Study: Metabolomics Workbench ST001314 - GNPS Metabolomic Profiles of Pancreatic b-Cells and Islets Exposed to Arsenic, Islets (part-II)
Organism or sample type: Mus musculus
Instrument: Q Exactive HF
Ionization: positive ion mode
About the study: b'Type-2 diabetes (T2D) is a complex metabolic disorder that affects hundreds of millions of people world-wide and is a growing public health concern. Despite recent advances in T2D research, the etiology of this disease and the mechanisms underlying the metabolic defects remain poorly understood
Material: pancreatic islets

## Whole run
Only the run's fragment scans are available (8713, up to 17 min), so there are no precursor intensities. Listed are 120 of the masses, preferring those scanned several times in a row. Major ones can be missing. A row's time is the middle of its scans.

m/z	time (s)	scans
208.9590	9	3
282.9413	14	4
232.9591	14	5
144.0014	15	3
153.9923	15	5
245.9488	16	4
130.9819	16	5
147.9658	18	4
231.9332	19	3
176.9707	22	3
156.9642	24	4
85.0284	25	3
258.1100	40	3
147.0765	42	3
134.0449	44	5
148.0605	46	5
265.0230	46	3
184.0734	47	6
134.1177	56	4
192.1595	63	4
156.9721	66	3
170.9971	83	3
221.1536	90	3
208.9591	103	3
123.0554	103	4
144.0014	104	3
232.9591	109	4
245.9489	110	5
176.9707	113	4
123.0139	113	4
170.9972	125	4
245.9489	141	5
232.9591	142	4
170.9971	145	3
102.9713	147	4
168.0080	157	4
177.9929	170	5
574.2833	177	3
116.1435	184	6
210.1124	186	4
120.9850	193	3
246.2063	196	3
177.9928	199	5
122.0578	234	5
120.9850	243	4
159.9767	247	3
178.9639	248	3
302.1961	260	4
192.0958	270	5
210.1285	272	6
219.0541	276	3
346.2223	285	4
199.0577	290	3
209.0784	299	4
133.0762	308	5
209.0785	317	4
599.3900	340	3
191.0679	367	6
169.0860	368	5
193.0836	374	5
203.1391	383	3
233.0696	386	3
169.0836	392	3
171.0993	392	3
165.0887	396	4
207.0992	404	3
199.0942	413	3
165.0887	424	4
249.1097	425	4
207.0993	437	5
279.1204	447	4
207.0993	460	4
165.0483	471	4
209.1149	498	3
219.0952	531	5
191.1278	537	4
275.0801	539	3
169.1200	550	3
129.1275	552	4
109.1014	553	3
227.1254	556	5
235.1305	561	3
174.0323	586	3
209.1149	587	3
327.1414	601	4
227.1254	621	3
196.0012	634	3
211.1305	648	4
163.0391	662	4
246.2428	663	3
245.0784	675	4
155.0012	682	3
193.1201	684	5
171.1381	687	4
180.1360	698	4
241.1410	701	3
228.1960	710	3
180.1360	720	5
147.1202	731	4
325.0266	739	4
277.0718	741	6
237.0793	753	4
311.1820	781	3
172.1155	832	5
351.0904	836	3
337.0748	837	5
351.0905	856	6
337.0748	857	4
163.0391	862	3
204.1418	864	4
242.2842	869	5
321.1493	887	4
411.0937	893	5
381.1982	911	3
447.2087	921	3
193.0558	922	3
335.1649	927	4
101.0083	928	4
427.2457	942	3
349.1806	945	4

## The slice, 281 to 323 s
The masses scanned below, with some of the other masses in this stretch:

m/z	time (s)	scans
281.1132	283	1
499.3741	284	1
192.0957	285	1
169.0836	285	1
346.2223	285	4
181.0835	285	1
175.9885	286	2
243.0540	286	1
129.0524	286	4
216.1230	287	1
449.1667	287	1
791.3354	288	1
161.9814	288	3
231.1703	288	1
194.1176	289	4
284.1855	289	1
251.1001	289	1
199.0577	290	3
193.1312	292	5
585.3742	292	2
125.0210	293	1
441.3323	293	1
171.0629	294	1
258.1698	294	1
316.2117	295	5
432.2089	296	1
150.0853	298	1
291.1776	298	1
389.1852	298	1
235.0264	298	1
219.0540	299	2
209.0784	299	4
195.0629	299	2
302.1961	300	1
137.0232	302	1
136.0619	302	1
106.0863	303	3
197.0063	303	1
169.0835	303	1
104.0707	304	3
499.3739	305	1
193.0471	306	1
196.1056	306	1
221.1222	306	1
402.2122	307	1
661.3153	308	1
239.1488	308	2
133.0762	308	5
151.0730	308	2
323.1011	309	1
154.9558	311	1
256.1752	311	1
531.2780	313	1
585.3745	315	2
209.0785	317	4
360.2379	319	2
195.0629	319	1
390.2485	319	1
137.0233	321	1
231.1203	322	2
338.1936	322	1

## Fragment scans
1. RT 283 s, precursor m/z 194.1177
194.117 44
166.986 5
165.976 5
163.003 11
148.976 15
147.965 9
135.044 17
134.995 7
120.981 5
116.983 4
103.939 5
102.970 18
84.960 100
Best ion formula, uncertain: C11H16NO2+. The call may need more than this one scan. Some main peaks are unassigned, so the spectrum may be mixed.

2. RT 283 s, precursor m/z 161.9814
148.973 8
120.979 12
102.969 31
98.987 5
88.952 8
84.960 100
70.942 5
Likely inorganic or metal-containing ion.

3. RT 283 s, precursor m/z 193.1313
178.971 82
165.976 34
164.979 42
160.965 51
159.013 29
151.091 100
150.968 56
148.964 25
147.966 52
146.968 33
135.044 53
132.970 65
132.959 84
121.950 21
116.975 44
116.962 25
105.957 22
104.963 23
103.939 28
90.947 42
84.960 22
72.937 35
Likely inorganic or metal-containing ion. A better scan would help confirm this.

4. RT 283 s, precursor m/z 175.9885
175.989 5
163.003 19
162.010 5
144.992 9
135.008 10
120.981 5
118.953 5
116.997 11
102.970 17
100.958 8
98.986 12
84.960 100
Likely inorganic or metal-containing ion.

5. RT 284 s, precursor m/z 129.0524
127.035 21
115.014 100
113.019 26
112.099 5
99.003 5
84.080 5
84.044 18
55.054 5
Likely magnesium adduct ion: MgC6H10Na+.

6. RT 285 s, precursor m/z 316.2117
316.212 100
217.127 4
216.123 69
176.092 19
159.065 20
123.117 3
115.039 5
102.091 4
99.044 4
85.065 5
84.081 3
[M+H]+ of C16H29NO5; best candidate, uncertain: COC(=O)CCC(=O)OCCN1C(C)(C)CC(O)CC1(C)C.
Possible structures for C16H29NO5 [M+H]+ (probability):
- 0.66 COC(=O)CCC(=O)OCCN1C(C)(C)CC(O)CC1(C)C
- 0.06 C=C(CC(=O)OC)OOCCN1C(C)(C)CC(O)CC1(C)C
- 0.03 COC(=O)CCC(=O)OCCN1C(C)(C)CCC(O)C1(C)C
- 0.25 not listed
Assigned peaks:
- 84.081 C5H10N+
- 85.065 C5H9O+
- 99.044 C5H7O2+
- 102.091 C5H12NO+
- 115.039 C5H7O3+
- 123.117 C9H15+
- 159.065 C7H11O4+
- 176.092 C7H14NO4+
- 216.123 C10H18NO4+
- 316.212 precursor

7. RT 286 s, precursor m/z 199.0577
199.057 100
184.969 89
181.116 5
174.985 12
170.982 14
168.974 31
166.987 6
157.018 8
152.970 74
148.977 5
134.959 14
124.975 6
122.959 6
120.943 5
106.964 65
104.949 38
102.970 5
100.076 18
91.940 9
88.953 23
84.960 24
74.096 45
Unknown.

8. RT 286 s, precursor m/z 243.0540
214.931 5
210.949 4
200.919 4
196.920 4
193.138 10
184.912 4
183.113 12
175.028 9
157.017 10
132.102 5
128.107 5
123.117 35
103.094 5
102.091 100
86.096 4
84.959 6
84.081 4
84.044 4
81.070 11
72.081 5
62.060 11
No confident match or formula.

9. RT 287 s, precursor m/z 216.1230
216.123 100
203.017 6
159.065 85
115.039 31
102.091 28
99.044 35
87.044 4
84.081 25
The ion is C10H18NO4+.
Assigned peaks:
- 84.081 C5H10N+
- 87.044 C4H7O2+
- 99.044 C5H7O2+
- 102.091 C5H12NO+
- 115.039 C5H7O3+
- 159.065 C7H11O4+ (loss of C3H7N)
- 216.123 precursor

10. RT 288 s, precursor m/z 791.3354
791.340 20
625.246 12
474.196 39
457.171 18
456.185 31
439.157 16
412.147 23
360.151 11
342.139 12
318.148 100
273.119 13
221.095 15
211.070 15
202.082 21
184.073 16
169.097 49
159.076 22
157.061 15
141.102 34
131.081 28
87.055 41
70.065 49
No confident match or formula.

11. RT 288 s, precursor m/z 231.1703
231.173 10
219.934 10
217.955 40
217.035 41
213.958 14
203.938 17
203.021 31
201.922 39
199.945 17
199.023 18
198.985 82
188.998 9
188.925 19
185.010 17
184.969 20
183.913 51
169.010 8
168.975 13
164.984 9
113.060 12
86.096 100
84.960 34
Best ion formula, uncertain: C11H23N2O3+. Some main peaks are unassigned, so the spectrum may be mixed.

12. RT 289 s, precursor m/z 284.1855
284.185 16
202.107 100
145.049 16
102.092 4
Best ion formula, uncertain: C15H26NO4+.
Assigned peaks:
- 102.092 C5H12NO+
- 145.049 C6H9O4+
- 202.107 C9H16NO4+ (loss of C6H10)
- 284.185 precursor

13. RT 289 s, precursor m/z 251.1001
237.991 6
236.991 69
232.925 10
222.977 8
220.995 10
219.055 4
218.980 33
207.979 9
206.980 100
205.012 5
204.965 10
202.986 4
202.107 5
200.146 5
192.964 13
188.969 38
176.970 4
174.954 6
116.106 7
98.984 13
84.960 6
The ion is C10H16N2NaO4+. This ion alone may not settle the call. Some main peaks are unassigned, so the spectrum may be mixed.

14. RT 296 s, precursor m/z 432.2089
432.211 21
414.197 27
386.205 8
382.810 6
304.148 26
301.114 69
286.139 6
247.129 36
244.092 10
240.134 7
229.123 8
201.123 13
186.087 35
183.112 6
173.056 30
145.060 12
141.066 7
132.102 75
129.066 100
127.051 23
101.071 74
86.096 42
Ion C17H30N5O8+, likely [M+H]+ of C17H29N5O8; structure open.
Assigned peaks:
- 86.096 C5H12N+
- 101.071 C4H9N2O+
- 127.051 C5H7N2O2+
- 129.066 C5H9N2O2+
- 132.102 C6H14NO2+
- 141.066 C6H9N2O2+
- 145.060 C5H9N2O3+
- 173.056 C6H9N2O4+
- 183.112 C9H15N2O2+
- 186.087 C7H12N3O3+
- 201.123 C9H17N2O3+
- 240.134 C11H18N3O3+
- 244.092 C9H14N3O5+
- 247.129 C10H19N2O5+
- 286.139 C12H20N3O5+
- 301.114 C11H17N4O6+
- 414.197 C17H28N5O7+ (loss of H2O)
- 432.211 precursor

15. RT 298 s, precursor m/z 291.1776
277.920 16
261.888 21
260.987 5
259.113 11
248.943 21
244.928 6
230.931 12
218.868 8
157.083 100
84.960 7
The ion is C12H28NaO6+.
Assigned peaks:
- 157.083 C6H14NaO3+

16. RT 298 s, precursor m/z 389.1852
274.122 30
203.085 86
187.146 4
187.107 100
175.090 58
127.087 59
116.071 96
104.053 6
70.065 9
Ion C16H29N4O5S+, likely [M+H]+ of C16H28N4O5S; structure open. Likely class: Polypeptides.
Possible structures for C16H28N4O5S [M+H]+ (probability):
- 0.22 CSCCC(NC(=O)C(C)N)C(=O)NC(C)C(=O)N1CCCC1C(=O)O (in silico)
- 0.78 not listed
Assigned peaks:
- 70.065 C4H8N+
- 104.053 C4H10NS+
- 116.071 C5H10NO2+
- 127.087 C6H11N2O+
- 175.090 C7H15N2OS+
- 187.107 C8H15N2O3+
- 274.122 C11H20N3O3S+

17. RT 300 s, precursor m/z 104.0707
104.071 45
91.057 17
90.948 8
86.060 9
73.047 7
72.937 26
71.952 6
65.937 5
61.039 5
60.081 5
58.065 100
Ion C4H10NO2+, likely [M+H]+ of C4H9NO2; structure open. Likely class: Carboxylic acids and derivatives.
Possible structures for C4H9NO2 [M+H]+ (probability):
- 0.34 2-aminobutyric acid, CCC(N)C(=O)O
- 0.06 Dimethylglycine, CN(C)CC(=O)O
- 0.04 2-hydroxy-N,N-dimethylacetamide, CN(C)C(=O)CO
- 0.56 not listed
Assigned peaks:
- 58.065 C3H8N+ (loss of CH2O2)
- 60.081 C3H10N+ (loss of CO2)
- 86.060 C4H8NO+ (loss of H2O)
- 104.071 precursor

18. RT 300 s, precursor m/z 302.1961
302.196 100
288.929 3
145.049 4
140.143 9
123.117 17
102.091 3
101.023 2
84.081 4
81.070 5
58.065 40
Ion C15H28NO5+, likely [M+H]+ of C15H27NO5; structure open. Likely class: Fatty Acyls.
Possible structures for C15H27NO5 [M+H]+ (probability):
- 0.45 CC1(C)CC(OC(=O)CCC(=O)OCCO)CC(C)(C)N1
- 0.03 CC1(C)CC(OCCOC(=O)CCC(=O)O)CC(C)(C)N1 (in silico)
- 0.52 not listed
Assigned peaks:
- 58.065 C3H8N+
- 81.070 C6H9+
- 84.081 C5H10N+
- 101.023 C4H5O3+
- 102.091 C5H12NO+
- 123.117 C9H15+
- 140.143 C9H18N+
- 145.049 C6H9O4+
- 302.196 precursor

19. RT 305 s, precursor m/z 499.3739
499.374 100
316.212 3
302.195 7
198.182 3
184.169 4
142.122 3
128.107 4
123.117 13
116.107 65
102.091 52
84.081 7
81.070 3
Ion C27H51N2O6+, likely [M+H]+ of C27H50N2O6; structure open.
Assigned peaks:
- 81.070 C6H9+
- 84.081 C5H10N+
- 102.091 C5H12NO+
- 116.107 C6H14NO+
- 123.117 C9H15+
- 128.107 C7H14NO+
- 142.122 C8H16NO+
- 184.169 C11H22NO+
- 302.195 C15H28NO5+
- 316.212 C16H30NO5+
- 499.374 precursor

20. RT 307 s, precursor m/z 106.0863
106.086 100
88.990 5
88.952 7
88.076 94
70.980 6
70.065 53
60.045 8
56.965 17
C4H11NO2, seen as [M+H]+; assigned to Diethanolamine, OCCNCCO. Likely class: Organonitrogen compounds.
Possible structures for C4H11NO2 [M+H]+ (probability):
- 0.90 Diethanolamine, OCCNCCO
- 0.10 not listed
Assigned peaks:
- 60.045 C2H6NO+ (loss of C2H6O)
- 70.065 C4H8N+ (loss of 2 H2O)
- 88.076 C4H10NO+ (loss of H2O)
- 106.086 precursor

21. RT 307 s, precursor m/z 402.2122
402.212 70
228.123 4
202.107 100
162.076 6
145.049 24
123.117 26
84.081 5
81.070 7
The ion is C19H32NO8+. Likely class: Carboxylic acids and derivatives.
Assigned peaks:
- 81.070 C6H9+
- 84.081 C5H10N+
- 123.117 C9H15+
- 145.049 C6H9O4+
- 162.076 C6H12NO4+
- 202.107 C9H16NO4+
- 228.123 C11H18NO4+
- 402.212 precursor

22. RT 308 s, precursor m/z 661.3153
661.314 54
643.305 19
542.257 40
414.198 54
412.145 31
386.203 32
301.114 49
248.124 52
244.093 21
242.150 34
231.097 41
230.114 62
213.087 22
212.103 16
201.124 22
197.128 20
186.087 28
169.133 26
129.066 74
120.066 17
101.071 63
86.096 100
Ion C26H45N8O12+, likely [M+H]+ of C26H44N8O12; structure open.
Assigned peaks:
- 86.096 C5H12N+
- 101.071 C4H9N2O+
- 120.066 C4H10NO3+
- 129.066 C5H9N2O2+
- 169.133 C9H17N2O+
- 186.087 C7H12N3O3+
- 197.128 C10H17N2O2+
- 201.124 C9H17N2O3+
- 212.103 C9H14N3O3+
- 213.087 C9H13N2O4+
- 231.097 C9H15N2O5+
- 242.150 C11H20N3O3+
- 244.093 C9H14N3O5+
- 248.124 C9H18N3O5+
- 301.114 C11H17N4O6+
- 542.257 C22H36N7O9+
- 643.305 C26H43N8O11+ (loss of H2O)
- 661.314 precursor

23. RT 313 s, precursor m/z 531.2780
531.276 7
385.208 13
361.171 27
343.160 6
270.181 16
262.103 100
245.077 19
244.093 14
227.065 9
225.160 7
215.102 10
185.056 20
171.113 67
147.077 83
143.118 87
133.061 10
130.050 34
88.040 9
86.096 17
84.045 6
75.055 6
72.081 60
Ion C22H39N6O9+, likely [M+H]+ of C22H38N6O9; structure open. Likely class: Carboxylic acids and derivatives.
Assigned peaks:
- 72.081 C4H10N+
- 75.055 C2H7N2O+
- 84.045 C4H6NO+
- 86.096 C5H12N+
- 88.040 C3H6NO2+
- 130.050 C5H8NO3+
- 133.061 C4H9N2O3+
- 143.118 C7H15N2O+
- 147.077 C5H11N2O3+
- 171.113 C8H15N2O2+
- 185.056 C7H9N2O4+
- 215.102 C9H15N2O4+
- 225.160 C12H21N2O2+
- 227.065 C9H11N2O5+
- 244.093 C9H14N3O5+
- 262.103 C9H16N3O6+
- 270.181 C13H24N3O3+
- 343.160 C14H23N4O6+
- 361.171 C14H25N4O7+
- 385.208 C17H29N4O6+
- 531.276 precursor

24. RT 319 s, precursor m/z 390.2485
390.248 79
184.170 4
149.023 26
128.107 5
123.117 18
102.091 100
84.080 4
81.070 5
Best ion formula, uncertain: C19H36NO7+.
Assigned peaks:
- 81.070 C6H9+
- 84.080 C5H10N+
- 102.091 C5H12NO+
- 123.117 C9H15+
- 128.107 C7H14NO+
- 149.023 C8H5O3+
- 184.170 C11H22NO+
- 390.248 precursor

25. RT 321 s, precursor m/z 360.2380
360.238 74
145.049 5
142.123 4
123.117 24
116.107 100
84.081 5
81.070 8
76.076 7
Ion C18H34NO6+, likely [M+H]+ of C18H33NO6; structure open.
Assigned peaks:
- 76.076 C3H10NO+
- 81.070 C6H9+
- 84.081 C5H10N+
- 116.107 C6H14NO+
- 123.117 C9H15+
- 142.123 C8H16NO+
- 145.049 C6H9O4+
- 360.238 precursor

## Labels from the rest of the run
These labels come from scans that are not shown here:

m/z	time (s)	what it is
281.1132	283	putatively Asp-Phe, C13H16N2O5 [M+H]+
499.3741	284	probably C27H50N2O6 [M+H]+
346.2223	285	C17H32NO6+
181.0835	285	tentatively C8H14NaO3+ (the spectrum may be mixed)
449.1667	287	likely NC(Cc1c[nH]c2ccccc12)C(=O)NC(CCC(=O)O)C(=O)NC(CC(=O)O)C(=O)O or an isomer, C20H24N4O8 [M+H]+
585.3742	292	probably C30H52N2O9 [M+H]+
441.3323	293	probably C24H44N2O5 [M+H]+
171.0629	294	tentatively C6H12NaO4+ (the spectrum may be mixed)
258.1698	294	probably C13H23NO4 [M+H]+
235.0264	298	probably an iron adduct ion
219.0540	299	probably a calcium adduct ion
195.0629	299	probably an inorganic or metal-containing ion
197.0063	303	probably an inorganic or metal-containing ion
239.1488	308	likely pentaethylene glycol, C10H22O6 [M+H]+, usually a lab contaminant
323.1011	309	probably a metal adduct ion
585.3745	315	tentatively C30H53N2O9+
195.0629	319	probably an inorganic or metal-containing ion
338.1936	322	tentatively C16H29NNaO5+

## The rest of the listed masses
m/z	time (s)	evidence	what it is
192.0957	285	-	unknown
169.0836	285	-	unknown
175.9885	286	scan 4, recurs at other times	probably an inorganic or metal-containing ion (perhaps background, or a peak's tail)
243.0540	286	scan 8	unknown
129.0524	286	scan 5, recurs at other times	probably a magnesium adduct ion (perhaps background, or a peak's tail)
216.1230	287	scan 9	C10H18NO4+
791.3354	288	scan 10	unknown
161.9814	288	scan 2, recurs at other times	probably an inorganic or metal-containing ion (perhaps background, or a peak's tail)
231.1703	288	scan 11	tentatively C11H23N2O3+ (the spectrum may be mixed)
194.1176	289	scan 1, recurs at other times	tentatively C11H16NO2+ (the spectrum may be mixed) (perhaps background, or a peak's tail)
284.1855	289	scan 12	tentatively C15H26NO4+
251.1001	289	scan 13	probably C10H16N2NaO4+ (the spectrum may be mixed)
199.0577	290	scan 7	unknown
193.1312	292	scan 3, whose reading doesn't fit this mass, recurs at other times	unknown (perhaps background, or a peak's tail)
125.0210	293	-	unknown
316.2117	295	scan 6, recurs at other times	tentatively COC(=O)CCC(=O)OCCN1C(C)(C)CC(O)CC1(C)C, C16H29NO5 [M+H]+, usually a lab contaminant (perhaps background, or a peak's tail)
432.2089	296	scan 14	probably C17H29N5O8 [M+H]+
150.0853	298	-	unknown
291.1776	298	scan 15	C12H28NaO6+
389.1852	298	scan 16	probably C16H28N4O5S [M+H]+
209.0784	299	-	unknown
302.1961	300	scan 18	probably C15H27NO5 [M+H]+
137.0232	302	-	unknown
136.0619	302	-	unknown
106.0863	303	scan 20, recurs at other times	Diethanolamine, C4H11NO2 [M+H]+, usually a lab contaminant (perhaps background, or a peak's tail)
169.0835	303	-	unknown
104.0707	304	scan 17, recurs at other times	probably C4H9NO2 [M+H]+ (perhaps background, or a peak's tail)
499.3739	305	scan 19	probably C27H50N2O6 [M+H]+
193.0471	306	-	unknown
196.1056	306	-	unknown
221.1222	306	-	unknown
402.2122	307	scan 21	C19H32NO8+
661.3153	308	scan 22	probably C26H44N8O12 [M+H]+
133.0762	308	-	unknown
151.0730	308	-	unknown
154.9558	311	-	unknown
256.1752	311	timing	probably [M+NH4]+ of the molecule that gives 239.1488 (likely pentaethylene glycol), usually a lab contaminant
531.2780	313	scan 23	probably C22H38N6O9 [M+H]+
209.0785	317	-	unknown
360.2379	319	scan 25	probably C18H33NO6 [M+H]+
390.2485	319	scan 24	tentatively C19H36NO7+
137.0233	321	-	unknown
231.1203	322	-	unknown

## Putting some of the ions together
- At 308 s, 2 masses probably come from one molecule, likely pentaethylene glycol (C10H22O6), usually a lab contaminant: 239.1488 [M+H]+ and 256.1752 [M+NH4]+.